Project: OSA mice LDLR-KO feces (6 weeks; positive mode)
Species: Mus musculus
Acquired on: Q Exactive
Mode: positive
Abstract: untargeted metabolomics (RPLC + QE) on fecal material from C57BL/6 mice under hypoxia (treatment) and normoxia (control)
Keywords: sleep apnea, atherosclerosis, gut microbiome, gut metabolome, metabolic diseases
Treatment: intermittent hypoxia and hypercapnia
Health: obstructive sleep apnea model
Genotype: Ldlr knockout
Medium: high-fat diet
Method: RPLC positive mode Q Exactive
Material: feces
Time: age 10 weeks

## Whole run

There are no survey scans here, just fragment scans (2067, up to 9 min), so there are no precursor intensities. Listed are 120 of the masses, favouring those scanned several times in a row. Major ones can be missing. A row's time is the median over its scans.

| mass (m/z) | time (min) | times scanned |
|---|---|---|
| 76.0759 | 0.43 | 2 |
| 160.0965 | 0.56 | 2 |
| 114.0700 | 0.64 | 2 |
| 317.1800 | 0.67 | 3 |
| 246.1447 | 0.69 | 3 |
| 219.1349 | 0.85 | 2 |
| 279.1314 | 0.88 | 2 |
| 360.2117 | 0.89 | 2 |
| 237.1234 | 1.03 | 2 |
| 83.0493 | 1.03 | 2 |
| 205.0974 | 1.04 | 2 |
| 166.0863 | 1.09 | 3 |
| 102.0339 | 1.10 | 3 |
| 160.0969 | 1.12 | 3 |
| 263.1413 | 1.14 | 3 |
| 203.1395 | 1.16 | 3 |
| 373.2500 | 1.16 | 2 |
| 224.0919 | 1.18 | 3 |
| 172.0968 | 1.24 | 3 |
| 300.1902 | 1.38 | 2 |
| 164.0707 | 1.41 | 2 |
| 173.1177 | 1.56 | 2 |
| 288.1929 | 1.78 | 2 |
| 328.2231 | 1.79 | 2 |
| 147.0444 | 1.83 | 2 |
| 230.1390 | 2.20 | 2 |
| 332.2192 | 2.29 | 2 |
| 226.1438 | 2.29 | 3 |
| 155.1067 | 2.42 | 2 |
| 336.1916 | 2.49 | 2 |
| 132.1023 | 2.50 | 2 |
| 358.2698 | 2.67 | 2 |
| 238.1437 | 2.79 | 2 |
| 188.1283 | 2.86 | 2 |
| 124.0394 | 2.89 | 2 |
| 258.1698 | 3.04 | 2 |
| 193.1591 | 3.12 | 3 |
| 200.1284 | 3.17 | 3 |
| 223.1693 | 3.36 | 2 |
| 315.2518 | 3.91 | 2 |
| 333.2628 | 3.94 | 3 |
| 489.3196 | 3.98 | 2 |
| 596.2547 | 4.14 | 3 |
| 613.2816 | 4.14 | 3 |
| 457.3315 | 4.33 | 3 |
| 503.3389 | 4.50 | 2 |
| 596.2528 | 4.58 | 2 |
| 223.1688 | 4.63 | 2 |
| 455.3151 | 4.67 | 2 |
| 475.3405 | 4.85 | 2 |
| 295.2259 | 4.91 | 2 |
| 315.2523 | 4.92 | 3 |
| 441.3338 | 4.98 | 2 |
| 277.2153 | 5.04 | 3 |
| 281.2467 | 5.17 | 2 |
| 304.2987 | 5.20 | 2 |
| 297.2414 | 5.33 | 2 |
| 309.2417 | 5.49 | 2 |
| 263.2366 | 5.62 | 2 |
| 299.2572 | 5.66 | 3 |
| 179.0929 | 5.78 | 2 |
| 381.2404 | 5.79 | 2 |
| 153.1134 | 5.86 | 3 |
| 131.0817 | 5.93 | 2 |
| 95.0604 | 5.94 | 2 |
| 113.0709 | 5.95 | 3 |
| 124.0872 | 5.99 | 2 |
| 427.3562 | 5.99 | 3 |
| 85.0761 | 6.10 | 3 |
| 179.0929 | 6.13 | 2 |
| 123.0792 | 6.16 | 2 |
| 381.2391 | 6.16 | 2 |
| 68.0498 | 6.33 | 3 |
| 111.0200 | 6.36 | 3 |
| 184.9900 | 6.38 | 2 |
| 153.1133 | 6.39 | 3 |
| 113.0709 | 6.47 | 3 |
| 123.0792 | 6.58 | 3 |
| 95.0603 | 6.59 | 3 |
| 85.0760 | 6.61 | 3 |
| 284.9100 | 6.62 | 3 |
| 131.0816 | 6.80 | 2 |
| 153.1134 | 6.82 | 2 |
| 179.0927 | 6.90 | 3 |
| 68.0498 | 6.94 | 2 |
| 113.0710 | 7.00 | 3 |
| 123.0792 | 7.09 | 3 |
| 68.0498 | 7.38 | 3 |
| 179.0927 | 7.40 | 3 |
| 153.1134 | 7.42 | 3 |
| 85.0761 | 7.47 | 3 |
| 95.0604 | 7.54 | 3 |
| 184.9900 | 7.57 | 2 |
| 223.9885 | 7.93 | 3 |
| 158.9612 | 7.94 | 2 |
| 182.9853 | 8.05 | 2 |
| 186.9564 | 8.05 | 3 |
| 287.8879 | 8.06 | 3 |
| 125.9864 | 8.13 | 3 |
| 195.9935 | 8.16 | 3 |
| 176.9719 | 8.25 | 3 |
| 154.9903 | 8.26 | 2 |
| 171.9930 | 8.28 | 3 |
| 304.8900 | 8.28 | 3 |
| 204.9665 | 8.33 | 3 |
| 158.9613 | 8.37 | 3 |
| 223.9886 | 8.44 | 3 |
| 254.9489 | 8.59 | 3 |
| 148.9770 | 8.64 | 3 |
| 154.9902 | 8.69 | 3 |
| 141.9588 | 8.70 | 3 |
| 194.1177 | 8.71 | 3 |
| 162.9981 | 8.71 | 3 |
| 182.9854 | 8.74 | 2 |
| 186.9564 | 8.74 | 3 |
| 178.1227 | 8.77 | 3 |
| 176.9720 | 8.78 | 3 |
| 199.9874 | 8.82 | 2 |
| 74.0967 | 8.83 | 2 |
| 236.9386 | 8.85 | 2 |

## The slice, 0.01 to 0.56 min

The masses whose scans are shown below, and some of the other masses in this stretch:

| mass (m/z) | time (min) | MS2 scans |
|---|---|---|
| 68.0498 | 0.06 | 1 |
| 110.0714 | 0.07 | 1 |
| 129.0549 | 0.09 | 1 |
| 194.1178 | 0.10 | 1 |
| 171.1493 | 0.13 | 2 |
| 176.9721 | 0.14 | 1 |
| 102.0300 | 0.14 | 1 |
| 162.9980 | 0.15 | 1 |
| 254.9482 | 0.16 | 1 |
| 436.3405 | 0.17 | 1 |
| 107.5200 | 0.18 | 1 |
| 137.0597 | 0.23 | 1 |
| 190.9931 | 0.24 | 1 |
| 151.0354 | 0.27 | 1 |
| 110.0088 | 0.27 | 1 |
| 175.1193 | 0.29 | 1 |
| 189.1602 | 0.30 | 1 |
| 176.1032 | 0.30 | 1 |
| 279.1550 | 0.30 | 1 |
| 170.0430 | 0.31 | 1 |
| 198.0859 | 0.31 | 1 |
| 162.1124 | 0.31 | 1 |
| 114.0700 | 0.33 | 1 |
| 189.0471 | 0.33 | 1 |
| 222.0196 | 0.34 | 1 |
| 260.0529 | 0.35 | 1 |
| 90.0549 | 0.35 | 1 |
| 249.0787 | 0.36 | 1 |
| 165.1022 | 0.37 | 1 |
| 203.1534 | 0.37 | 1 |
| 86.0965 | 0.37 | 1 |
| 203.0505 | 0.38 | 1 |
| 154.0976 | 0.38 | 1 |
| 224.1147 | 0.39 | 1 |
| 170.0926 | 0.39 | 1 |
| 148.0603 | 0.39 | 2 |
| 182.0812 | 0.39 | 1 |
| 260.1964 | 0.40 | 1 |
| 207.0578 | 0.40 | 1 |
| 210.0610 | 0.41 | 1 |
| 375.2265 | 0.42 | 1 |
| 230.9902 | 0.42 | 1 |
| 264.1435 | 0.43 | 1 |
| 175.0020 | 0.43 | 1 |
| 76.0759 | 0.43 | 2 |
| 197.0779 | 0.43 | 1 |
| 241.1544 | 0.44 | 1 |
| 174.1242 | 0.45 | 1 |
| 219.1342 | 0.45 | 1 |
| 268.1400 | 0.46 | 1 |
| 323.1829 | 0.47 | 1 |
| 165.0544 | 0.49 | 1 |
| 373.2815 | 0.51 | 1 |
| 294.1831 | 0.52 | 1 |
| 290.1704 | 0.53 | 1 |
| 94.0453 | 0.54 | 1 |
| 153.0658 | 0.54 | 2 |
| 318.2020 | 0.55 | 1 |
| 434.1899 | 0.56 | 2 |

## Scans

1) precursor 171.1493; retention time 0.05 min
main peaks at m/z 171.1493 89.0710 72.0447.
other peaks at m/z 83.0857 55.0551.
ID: C9H19N2O+; most likely C9H18N2O as [M+H]+. No structure assigned. Estimated probability 0.89.
Chance of each structure for C9H18N2O [M+H]+:
3-Cyclohexyl-1,1-dimethylurea, CN(C)C(=O)NC1CCCCC1, p=0.14
not listed, p=0.86
Fragment ions:
171.1493: C9H19N2O+ precursor
89.0710: C3H9N2O+ (loss of C6H10)
83.0857: C6H11+ (loss of C3H8N2O)
72.0447: C3H6NO+ (loss of C6H13N)
55.0551: C4H7+ (loss of C5H12N2O)

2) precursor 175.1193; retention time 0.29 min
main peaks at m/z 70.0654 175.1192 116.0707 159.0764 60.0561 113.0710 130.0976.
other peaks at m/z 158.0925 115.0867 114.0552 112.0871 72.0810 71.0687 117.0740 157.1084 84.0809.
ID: Arginine, NC(N)=NCCCC(N)C(=O)O; C6H14N4O2, [M+H]+. No standard was run. Estimated probability 0.93. Likely class: Carboxylic acids and derivatives.
Chance of each structure for C6H14N4O2 [M+H]+:
Arginine, NC(N)=NCCCC(N)C(=O)O, p=0.93
not listed, p=0.07
Fragment ions:
175.1192: C6H15N4O2+ precursor
158.0925: C6H12N3O2+ (loss of NH3)
130.0976: C5H12N3O+ (loss of CH3NO)
116.0707: C5H10NO2+ (loss of CH5N3)
115.0867: C5H11N2O+ (loss of CH4N2O)
114.0552: C5H8NO2+ (loss of CH7N3)
113.0710: C5H9N2O+ (loss of CH6N2O)
112.0871: C5H10N3+ (loss of CH5NO2)
72.0810: C4H10N+ (loss of C2H5N3O2)
70.0654: C4H8N+ (loss of C2H7N3O2)

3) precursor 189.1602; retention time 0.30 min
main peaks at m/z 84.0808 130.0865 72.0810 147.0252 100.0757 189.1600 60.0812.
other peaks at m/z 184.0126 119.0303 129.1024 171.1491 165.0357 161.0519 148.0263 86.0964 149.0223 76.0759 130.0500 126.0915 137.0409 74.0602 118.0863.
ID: Composition C9H21N2O2+; not identified further. Estimated probability 1.00.
Fragment ions:
189.1600: C9H21N2O2+ precursor
171.1491: C9H19N2O+ (loss of H2O)
130.0865: C6H12NO2+ (loss of C3H9N)
129.1024: C6H13N2O+ (loss of C3H8O)
126.0915: C7H12NO+
118.0863: C5H12NO2+ (loss of C4H9N)
100.0757: C5H10NO+ (loss of C4H11NO)
86.0964: C5H12N+ (loss of C4H9NO2)
84.0808: C5H10N+ (loss of C4H11NO2)
76.0759: C3H10NO+ (loss of C6H11NO)
74.0602: C3H8NO+ (loss of C6H13NO)
72.0810: C4H10N+ (loss of C5H11NO2)
60.0812: C3H10N+ (loss of C6H11NO2)

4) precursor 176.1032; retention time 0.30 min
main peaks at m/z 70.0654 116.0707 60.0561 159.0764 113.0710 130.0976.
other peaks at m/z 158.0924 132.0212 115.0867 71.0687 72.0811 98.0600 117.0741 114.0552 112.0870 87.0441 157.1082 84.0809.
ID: C6H14N3O3+; most likely C6H13N3O3 as [M+H]+. No structure assigned. Estimated probability 0.73.
Chance of each structure for C6H13N3O3 [M+H]+:
Citrulline, NC(=O)NCCCC(N)C(=O)O, p=0.48
5-Guanidino-2-hydroxypentanoic acid, N=C(N)NCCCC(O)C(=O)O, p=0.06
not listed, p=0.46
Fragment ions:
159.0764: C6H11N2O3+ (loss of NH3)
158.0924: C6H12N3O2+ (loss of H2O)
130.0976: C5H12N3O+ (loss of CH2O2)
116.0707: C5H10NO2+ (loss of CH4N2O)
115.0867: C5H11N2O+ (loss of CH3NO2)
114.0552: C5H8NO2+ (loss of CH6N2O)
113.0710: C5H9N2O+ (loss of CH5NO2)
112.0870: C5H10N3+ (loss of CH2O2 + H2O)
98.0600: C5H8NO+ (loss of CH6N2O2)
87.0441: C4H7O2+ (loss of C2H7N3O)
72.0811: C4H10N+ (loss of C2H4N2O3)
70.0654: C4H8N+ (loss of C2H6N2O3)

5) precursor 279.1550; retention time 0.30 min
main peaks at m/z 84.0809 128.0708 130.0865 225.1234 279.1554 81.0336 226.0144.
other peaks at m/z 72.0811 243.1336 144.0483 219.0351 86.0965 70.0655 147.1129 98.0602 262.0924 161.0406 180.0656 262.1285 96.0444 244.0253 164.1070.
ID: C11H23N2O6+; most likely C11H22N2O6 as [M+H]+. No structure assigned. Estimated probability 0.95. Likely class: Carboxylic acids and derivatives.
Chance of each structure for C11H22N2O6 [M+H]+:
NC(CCCCNCC(=O)C(O)C(O)CO)C(=O)O, p=0.40
NC(CCCCNCC1(O)OCC(O)C1O)C(=O)O, p=0.23
not listed, p=0.37
Fragment ions:
279.1554: C11H23N2O6+ precursor
262.1285: C11H20NO6+ (loss of NH3)
243.1336: C11H19N2O4+ (loss of 2 H2O)
225.1234: C11H17N2O3+ (loss of 3 H2O)
180.0656: C9H10NO3+
164.1070: C10H14NO+
147.1129: C6H15N2O2+ (loss of C5H8O4)
130.0865: C6H12NO2+ (loss of C5H11NO4)
128.0708: C6H10NO2+ (loss of C5H13NO4)
98.0602: C5H8NO+ (loss of C6H15NO5)
96.0444: C5H6NO+
86.0965: C5H12N+ (loss of C6H11NO6)
84.0809: C5H10N+ (loss of C6H13NO6)
81.0336: C5H5O+
72.0811: C4H10N+
70.0655: C4H8N+

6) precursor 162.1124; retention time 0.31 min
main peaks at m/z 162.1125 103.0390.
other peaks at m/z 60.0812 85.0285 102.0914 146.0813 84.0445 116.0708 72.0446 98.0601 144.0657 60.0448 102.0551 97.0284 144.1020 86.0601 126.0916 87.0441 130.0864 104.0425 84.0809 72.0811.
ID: Composition C7H16NO3+; not identified further. Estimated probability 1.00.
Fragment ions:
162.1125: C7H16NO3+ precursor
146.0813: C6H12NO3+ (loss of CH4)
144.1020: C7H14NO2+ (loss of H2O)
130.0864: C6H12NO2+ (loss of CH4O)
126.0916: C7H12NO+ (loss of 2 H2O)
116.0708: C5H10NO2+ (loss of C2H6O)
103.0390: C4H7O3+ (loss of C3H9N)
102.0914: C5H12NO+ (loss of C2H4O2)
102.0551: C4H8NO2+ (loss of C3H8O)
98.0601: C5H8NO+
87.0441: C4H7O2+ (loss of C3H9NO)
86.0601: C4H8NO+ (loss of C3H8O2)
85.0285: C4H5O2+
84.0809: C5H10N+ (loss of C2H6O3)
84.0445: C4H6NO+
72.0811: C4H10N+ (loss of C3H6O3)
72.0446: C3H6NO+ (loss of C4H10O2)
60.0812: C3H10N+ (loss of C4H6O3)
60.0448: C2H6NO+ (loss of C5H10O2)

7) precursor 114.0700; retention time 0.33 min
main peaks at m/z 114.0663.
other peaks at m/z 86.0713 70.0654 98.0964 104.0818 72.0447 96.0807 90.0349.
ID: No confident match or formula.

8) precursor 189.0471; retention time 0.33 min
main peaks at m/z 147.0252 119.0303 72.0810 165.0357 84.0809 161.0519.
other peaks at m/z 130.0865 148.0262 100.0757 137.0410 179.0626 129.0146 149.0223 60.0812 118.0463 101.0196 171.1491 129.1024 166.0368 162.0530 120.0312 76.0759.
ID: Neutral losses: CO to 161.0519.

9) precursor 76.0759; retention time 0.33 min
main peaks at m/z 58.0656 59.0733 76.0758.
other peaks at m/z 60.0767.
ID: Likely Trimethylamine N-oxide, C[N+](C)(C)[O-] (C3H9NO, [M+H]+). Estimated probability 0.79. Likely class: Organonitrogen compounds.
Chance of each structure for C3H9NO [M+H]+:
Trimethylamine N-oxide, C[N+](C)(C)[O-], p=0.79
not listed, p=0.21
Fragment ions:
76.0758: C3H10NO+ precursor
58.0656: C3H8N+ (loss of H2O)

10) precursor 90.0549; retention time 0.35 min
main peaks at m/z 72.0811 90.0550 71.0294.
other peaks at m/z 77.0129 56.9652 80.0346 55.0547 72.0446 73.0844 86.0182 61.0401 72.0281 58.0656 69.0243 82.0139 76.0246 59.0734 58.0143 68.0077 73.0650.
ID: C3H8NO2+; most likely C3H7NO2 as [M+H]+. No structure assigned. Some main peaks are unassigned, so the spectrum may be mixed.

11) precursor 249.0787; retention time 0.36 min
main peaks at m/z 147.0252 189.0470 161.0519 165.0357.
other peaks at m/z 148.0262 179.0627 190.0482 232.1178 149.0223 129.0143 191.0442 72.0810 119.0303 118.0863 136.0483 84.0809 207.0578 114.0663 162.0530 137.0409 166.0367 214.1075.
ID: Fragments with one fitting formula: 84.0809 C5H10N+. Formula candidates: C11H10FN4O2+ 0.20.

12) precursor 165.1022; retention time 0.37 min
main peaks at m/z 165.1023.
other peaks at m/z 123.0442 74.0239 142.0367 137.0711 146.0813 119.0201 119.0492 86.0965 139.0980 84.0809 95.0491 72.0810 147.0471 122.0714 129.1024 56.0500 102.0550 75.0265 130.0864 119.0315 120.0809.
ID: Ion formula probably C9H13N2O+. This spectrum alone may not be enough to confirm it.

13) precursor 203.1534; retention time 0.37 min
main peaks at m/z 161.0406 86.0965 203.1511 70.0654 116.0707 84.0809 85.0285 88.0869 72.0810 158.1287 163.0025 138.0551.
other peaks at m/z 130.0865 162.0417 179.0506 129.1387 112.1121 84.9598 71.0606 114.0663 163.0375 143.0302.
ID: Fragments with one fitting formula: 129.1387 C7H17N2+, 112.1121 C7H14N+, 86.0965 C5H12N+, 84.0809 C5H10N+, 72.0810 C4H10N+, 71.0606 C3H7N2+, 70.0654 C4H8N+. Often a marker: 86.0965 (leucine or isoleucine immonium), 84.0809 (lysine or pipecolate immonium), 70.0654 (proline immonium); isomers are possible.

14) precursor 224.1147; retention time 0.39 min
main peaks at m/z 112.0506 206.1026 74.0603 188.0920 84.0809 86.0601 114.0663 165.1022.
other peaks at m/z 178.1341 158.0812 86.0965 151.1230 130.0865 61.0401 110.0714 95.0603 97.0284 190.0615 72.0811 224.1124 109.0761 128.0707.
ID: C8H18NO6+; most likely C8H17NO6 as [M+H]+. No structure assigned. Estimated probability 0.94. Likely class: Organooxygen compounds.
Chance of each structure for C8H17NO6 [M+H]+:
O=CC(NCCO)C(O)C(O)C(O)CO (in silico), p=0.09
3-(2-hydroxyethylamino)-6-(hydroxymethyl)oxane-2,4,5-triol, OCCNC1C(O)OC(CO)C(O)C1O, p=0.03
not listed, p=0.88
Fragment ions:
224.1124: C8H18NO6+ precursor
206.1026: C8H16NO5+ (loss of H2O)
188.0920: C8H14NO4+ (loss of 2 H2O)
158.0812: C7H12NO3+
130.0865: C6H12NO2+ (loss of C2H6O4)
128.0707: C6H10NO2+
97.0284: C5H5O2+
86.0965: C5H12N+ (loss of C3H6O6)
86.0601: C4H8NO+ (loss of C4H10O5)
84.0809: C5H10N+ (loss of C3H8O6)
74.0603: C3H8NO+ (loss of C5H10O5)
72.0811: C4H10N+ (loss of C4H8O6)

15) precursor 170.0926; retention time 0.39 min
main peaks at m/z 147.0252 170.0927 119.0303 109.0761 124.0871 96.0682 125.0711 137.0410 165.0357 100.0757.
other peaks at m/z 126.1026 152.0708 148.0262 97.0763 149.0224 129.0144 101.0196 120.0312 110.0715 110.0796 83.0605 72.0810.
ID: C7H12N3O2+; most likely C7H11N3O2 as [M+H]+. No structure assigned.

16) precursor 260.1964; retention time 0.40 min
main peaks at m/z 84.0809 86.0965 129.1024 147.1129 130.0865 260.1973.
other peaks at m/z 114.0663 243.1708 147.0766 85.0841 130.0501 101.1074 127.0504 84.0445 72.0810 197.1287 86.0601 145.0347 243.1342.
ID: Composition C12H26N3O3+; not identified further. Estimated probability 1.00. Likely class: Carboxylic acids and derivatives.
Fragment ions:
260.1973: C12H26N3O3+ precursor
243.1708: C12H23N2O3+ (loss of NH3)
147.1129: C6H15N2O2+ (loss of C6H11NO)
147.0766: C5H11N2O3+ (loss of C7H15N)
130.0865: C6H12NO2+ (loss of C6H14N2O)
130.0501: C5H8NO3+ (loss of C7H18N2)
129.1024: C6H13N2O+ (loss of C6H13NO2)
127.0504: C5H7N2O2+
114.0663: C4H8N3O+ (loss of C8H18O2)
101.1074: C5H13N2+ (loss of C7H13NO3)
86.0965: C5H12N+ (loss of C7H14N2O3)
84.0809: C5H10N+ (loss of C7H16N2O3)
84.0445: C4H6NO+ (loss of C8H20N2O2)
72.0810: C4H10N+ (loss of C8H16N2O3)

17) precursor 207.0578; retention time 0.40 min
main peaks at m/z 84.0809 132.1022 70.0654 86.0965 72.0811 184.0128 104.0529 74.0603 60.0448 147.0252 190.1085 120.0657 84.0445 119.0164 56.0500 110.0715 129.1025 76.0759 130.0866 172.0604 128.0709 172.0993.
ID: Fragments with one fitting formula: 56.0500 C3H6N+.

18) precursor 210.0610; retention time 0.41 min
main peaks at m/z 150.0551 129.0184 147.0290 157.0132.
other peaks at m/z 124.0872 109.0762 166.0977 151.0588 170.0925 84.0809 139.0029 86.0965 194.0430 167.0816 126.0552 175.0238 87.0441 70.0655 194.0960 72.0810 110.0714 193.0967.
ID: Ion formula probably C6H12NO7+. Some main peaks are unassigned, so the spectrum may be mixed.

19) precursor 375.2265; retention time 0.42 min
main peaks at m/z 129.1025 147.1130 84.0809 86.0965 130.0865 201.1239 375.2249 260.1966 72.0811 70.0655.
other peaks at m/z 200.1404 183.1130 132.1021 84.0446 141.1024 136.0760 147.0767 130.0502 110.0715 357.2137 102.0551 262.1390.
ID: C16H31N4O6+; most likely C16H30N4O6 as [M+H]+. No structure assigned. Estimated probability 0.90. Likely class: Polypeptides.
Chance of each structure for C16H30N4O6 [M+H]+:
aspartylleucyllysine, CC(C)CC(NC(=O)C(N)CC(=O)O)C(=O)NC(CCCCN)C(=O)O, p=0.27
aspartylisoleucyllysine, CCC(C)C(NC(=O)C(N)CC(=O)O)C(=O)NC(CCCCN)C(=O)O, p=0.06
leucylaspartyllysine, CC(C)CC(N)C(=O)NC(CC(=O)O)C(=O)NC(CCCCN)C(=O)O, p=0.04
not listed, p=0.63
Fragment ions:
375.2249: C16H31N4O6+ precursor
357.2137: C16H29N4O5+ (loss of H2O)
262.1390: C10H20N3O5+ (loss of C6H11NO)
260.1966: C12H26N3O3+ (loss of C4H5NO3)
201.1239: C9H17N2O3+ (loss of C7H14N2O3)
200.1404: C9H18N3O2+ (loss of C7H13NO4)
183.1130: C9H15N2O2+ (loss of C7H16N2O4)
147.1130: C6H15N2O2+
147.0767: C5H11N2O3+
141.1024: C7H13N2O+
136.0760: C8H10NO+
132.1021: C6H14NO2+
130.0865: C6H12NO2+
130.0502: C5H8NO3+
129.1025: C6H13N2O+
110.0715: C5H8N3+
102.0551: C4H8NO2+
86.0965: C5H12N+
84.0809: C5H10N+
84.0446: C4H6NO+
72.0811: C4H10N+
70.0655: C4H8N+

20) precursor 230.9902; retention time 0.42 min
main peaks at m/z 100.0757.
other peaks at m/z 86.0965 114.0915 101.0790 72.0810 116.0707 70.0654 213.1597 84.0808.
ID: Unknown.

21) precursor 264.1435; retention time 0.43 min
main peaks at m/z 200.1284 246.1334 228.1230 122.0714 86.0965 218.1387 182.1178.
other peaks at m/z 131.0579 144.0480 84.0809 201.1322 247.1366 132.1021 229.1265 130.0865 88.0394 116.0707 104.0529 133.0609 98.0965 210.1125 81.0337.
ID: C11H22NO6+; most likely C11H21NO6 as [M+H]+. No structure assigned. Estimated probability 0.98. Likely class: Carboxylic acids and derivatives.
Chance of each structure for C11H21NO6 [M+H]+:
CC(C)CC(NCC(=O)C(O)C(O)CO)C(=O)O, p=0.19
CC(C)CC(NCC1(O)OCC(O)C1O)C(=O)O (in silico), p=0.06
not listed, p=0.75
Fragment ions:
246.1334: C11H20NO5+ (loss of H2O)
228.1230: C11H18NO4+ (loss of 2 H2O)
218.1387: C10H20NO4+ (loss of CH2O2)
210.1125: C11H16NO3+ (loss of 3 H2O)
200.1284: C10H18NO3+ (loss of CH2O2 + H2O)
182.1178: C10H16NO2+
132.1021: C6H14NO2+ (loss of C5H8O4)
130.0865: C6H12NO2+ (loss of C5H10O4)
116.0707: C5H10NO2+ (loss of C6H12O4)
98.0965: C6H12N+ (loss of C5H10O6)
88.0394: C3H6NO2+ (loss of C8H16O4)
86.0965: C5H12N+ (loss of C6H10O6)
84.0809: C5H10N+ (loss of C6H12O6)
81.0337: C5H5O+

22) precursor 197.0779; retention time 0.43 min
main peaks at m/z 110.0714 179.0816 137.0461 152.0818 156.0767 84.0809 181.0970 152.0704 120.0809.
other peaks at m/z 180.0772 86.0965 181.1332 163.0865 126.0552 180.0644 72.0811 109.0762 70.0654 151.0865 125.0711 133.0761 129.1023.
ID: No confident match or formula.

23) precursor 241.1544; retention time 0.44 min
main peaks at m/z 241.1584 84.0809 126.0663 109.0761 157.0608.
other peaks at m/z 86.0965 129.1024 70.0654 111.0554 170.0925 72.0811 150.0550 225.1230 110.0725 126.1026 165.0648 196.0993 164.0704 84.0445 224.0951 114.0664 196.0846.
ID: Fragments with one fitting formula: 111.0554 C5H7N2O+, 109.0761 C6H9N2+, 86.0965 C5H12N+, 84.0809 C5H10N+, 84.0445 C4H6NO+, 72.0811 C4H10N+, 70.0654 C4H8N+. Often a marker: 86.0965 (leucine or isoleucine immonium), 84.0809 (lysine or pipecolate immonium), 84.0445 (glutamate or glutamine fragment); isomers are possible.

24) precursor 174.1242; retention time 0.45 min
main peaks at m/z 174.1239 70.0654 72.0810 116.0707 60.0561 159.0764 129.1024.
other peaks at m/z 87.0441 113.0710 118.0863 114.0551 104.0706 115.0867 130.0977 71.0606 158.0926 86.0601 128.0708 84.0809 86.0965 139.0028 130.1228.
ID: C7H16N3O2+; most likely C7H15N3O2 as [M+H]+. No structure assigned. Estimated probability 0.86.
Fragment ions:
174.1239: C7H16N3O2+ precursor
158.0926: C6H12N3O2+ (loss of CH4)
130.0977: C5H12N3O+ (loss of C2H4O)
129.1024: C6H13N2O+ (loss of CH3NO)
128.0708: C6H10NO2+ (loss of CH6N2)
118.0863: C5H12NO2+ (loss of C2H4N2)
116.0707: C5H10NO2+ (loss of C2H6N2)
115.0867: C5H11N2O+ (loss of C2H5NO)
114.0551: C5H8NO2+ (loss of C2H8N2)
113.0710: C5H9N2O+ (loss of C2H7NO)
104.0706: C4H10NO2+ (loss of C3H6N2)
87.0441: C4H7O2+ (loss of C3H9N3)
86.0965: C5H12N+ (loss of C2H4N2O2)
86.0601: C4H8NO+ (loss of C3H8N2O)
84.0809: C5H10N+ (loss of C2H6N2O2)
72.0810: C4H10N+ (loss of C3H6N2O2)
71.0606: C3H7N2+ (loss of C4H9NO2)
70.0654: C4H8N+ (loss of C3H8N2O2)

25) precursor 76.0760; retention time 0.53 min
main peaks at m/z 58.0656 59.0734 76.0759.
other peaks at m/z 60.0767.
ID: Likely Trimethylamine N-oxide, C[N+](C)(C)[O-] (C3H9NO, [M+H]+). Estimated probability 0.79. Likely class: Organonitrogen compounds.
Chance of each structure for C3H9NO [M+H]+:
Trimethylamine N-oxide, C[N+](C)(C)[O-], p=0.79
not listed, p=0.21
Fragment ions:
76.0759: C3H10NO+ precursor
58.0656: C3H8N+ (loss of H2O)

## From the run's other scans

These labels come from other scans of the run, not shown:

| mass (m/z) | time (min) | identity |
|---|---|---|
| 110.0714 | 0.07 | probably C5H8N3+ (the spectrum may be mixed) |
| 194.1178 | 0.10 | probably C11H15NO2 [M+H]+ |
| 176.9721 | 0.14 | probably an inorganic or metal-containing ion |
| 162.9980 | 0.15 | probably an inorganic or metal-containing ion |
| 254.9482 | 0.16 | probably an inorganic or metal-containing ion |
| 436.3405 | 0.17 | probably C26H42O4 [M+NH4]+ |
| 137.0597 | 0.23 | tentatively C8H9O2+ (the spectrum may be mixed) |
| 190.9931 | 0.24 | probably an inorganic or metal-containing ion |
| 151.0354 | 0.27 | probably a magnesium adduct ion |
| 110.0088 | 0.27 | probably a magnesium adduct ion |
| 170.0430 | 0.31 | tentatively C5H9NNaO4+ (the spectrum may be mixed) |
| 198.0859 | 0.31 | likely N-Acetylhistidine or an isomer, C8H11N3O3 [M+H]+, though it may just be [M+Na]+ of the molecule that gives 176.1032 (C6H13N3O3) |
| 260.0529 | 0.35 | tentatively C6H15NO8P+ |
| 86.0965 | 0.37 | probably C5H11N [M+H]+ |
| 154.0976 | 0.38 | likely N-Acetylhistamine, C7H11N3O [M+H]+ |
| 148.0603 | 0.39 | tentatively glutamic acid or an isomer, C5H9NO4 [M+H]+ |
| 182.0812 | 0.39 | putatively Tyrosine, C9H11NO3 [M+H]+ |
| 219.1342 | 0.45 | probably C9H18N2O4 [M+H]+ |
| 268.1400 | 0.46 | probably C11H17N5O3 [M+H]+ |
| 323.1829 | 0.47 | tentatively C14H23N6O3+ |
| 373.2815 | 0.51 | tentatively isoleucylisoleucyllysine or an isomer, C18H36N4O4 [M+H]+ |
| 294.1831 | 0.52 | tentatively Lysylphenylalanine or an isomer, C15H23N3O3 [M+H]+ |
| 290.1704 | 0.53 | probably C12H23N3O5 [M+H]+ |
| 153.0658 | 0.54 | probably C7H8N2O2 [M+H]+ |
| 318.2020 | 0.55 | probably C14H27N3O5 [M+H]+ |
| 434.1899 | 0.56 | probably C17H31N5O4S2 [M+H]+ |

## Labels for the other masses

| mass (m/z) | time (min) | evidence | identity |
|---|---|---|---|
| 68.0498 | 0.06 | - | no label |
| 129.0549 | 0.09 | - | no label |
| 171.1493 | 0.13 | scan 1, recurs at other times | probably C9H18N2O [M+H]+ (perhaps background, or a peak's tail) |
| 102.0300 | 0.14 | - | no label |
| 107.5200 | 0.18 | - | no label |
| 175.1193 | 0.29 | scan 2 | Arginine, C6H14N4O2 [M+H]+ |
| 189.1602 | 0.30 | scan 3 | C9H21N2O2+ |
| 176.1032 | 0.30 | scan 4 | probably C6H13N3O3 [M+H]+ |
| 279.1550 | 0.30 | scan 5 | probably C11H22N2O6 [M+H]+ |
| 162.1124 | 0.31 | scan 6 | C7H16NO3+ |
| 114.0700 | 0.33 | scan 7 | no label |
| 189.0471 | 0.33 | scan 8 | no label |
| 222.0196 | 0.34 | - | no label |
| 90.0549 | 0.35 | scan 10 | probably C3H7NO2 [M+H]+ (the spectrum may be mixed) |
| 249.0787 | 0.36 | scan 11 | no label |
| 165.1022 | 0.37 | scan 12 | tentatively C9H13N2O+ |
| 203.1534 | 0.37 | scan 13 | no label |
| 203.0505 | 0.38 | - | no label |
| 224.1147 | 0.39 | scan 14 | probably C8H17NO6 [M+H]+ |
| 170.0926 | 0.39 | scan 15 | probably C7H11N3O2 [M+H]+ |
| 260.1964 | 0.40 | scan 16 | C12H26N3O3+ |
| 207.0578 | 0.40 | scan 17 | no label |
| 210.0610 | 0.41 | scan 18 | tentatively C6H12NO7+ (the spectrum may be mixed) |
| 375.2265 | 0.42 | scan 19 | probably C16H30N4O6 [M+H]+ |
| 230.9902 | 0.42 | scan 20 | no label |
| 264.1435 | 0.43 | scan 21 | probably C11H21NO6 [M+H]+ |
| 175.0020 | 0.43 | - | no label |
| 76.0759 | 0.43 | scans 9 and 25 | likely Trimethylamine N-oxide, C3H9NO [M+H]+ |
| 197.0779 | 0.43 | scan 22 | no label |
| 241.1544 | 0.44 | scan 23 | no label |
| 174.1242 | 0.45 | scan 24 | probably C7H15N3O2 [M+H]+ |
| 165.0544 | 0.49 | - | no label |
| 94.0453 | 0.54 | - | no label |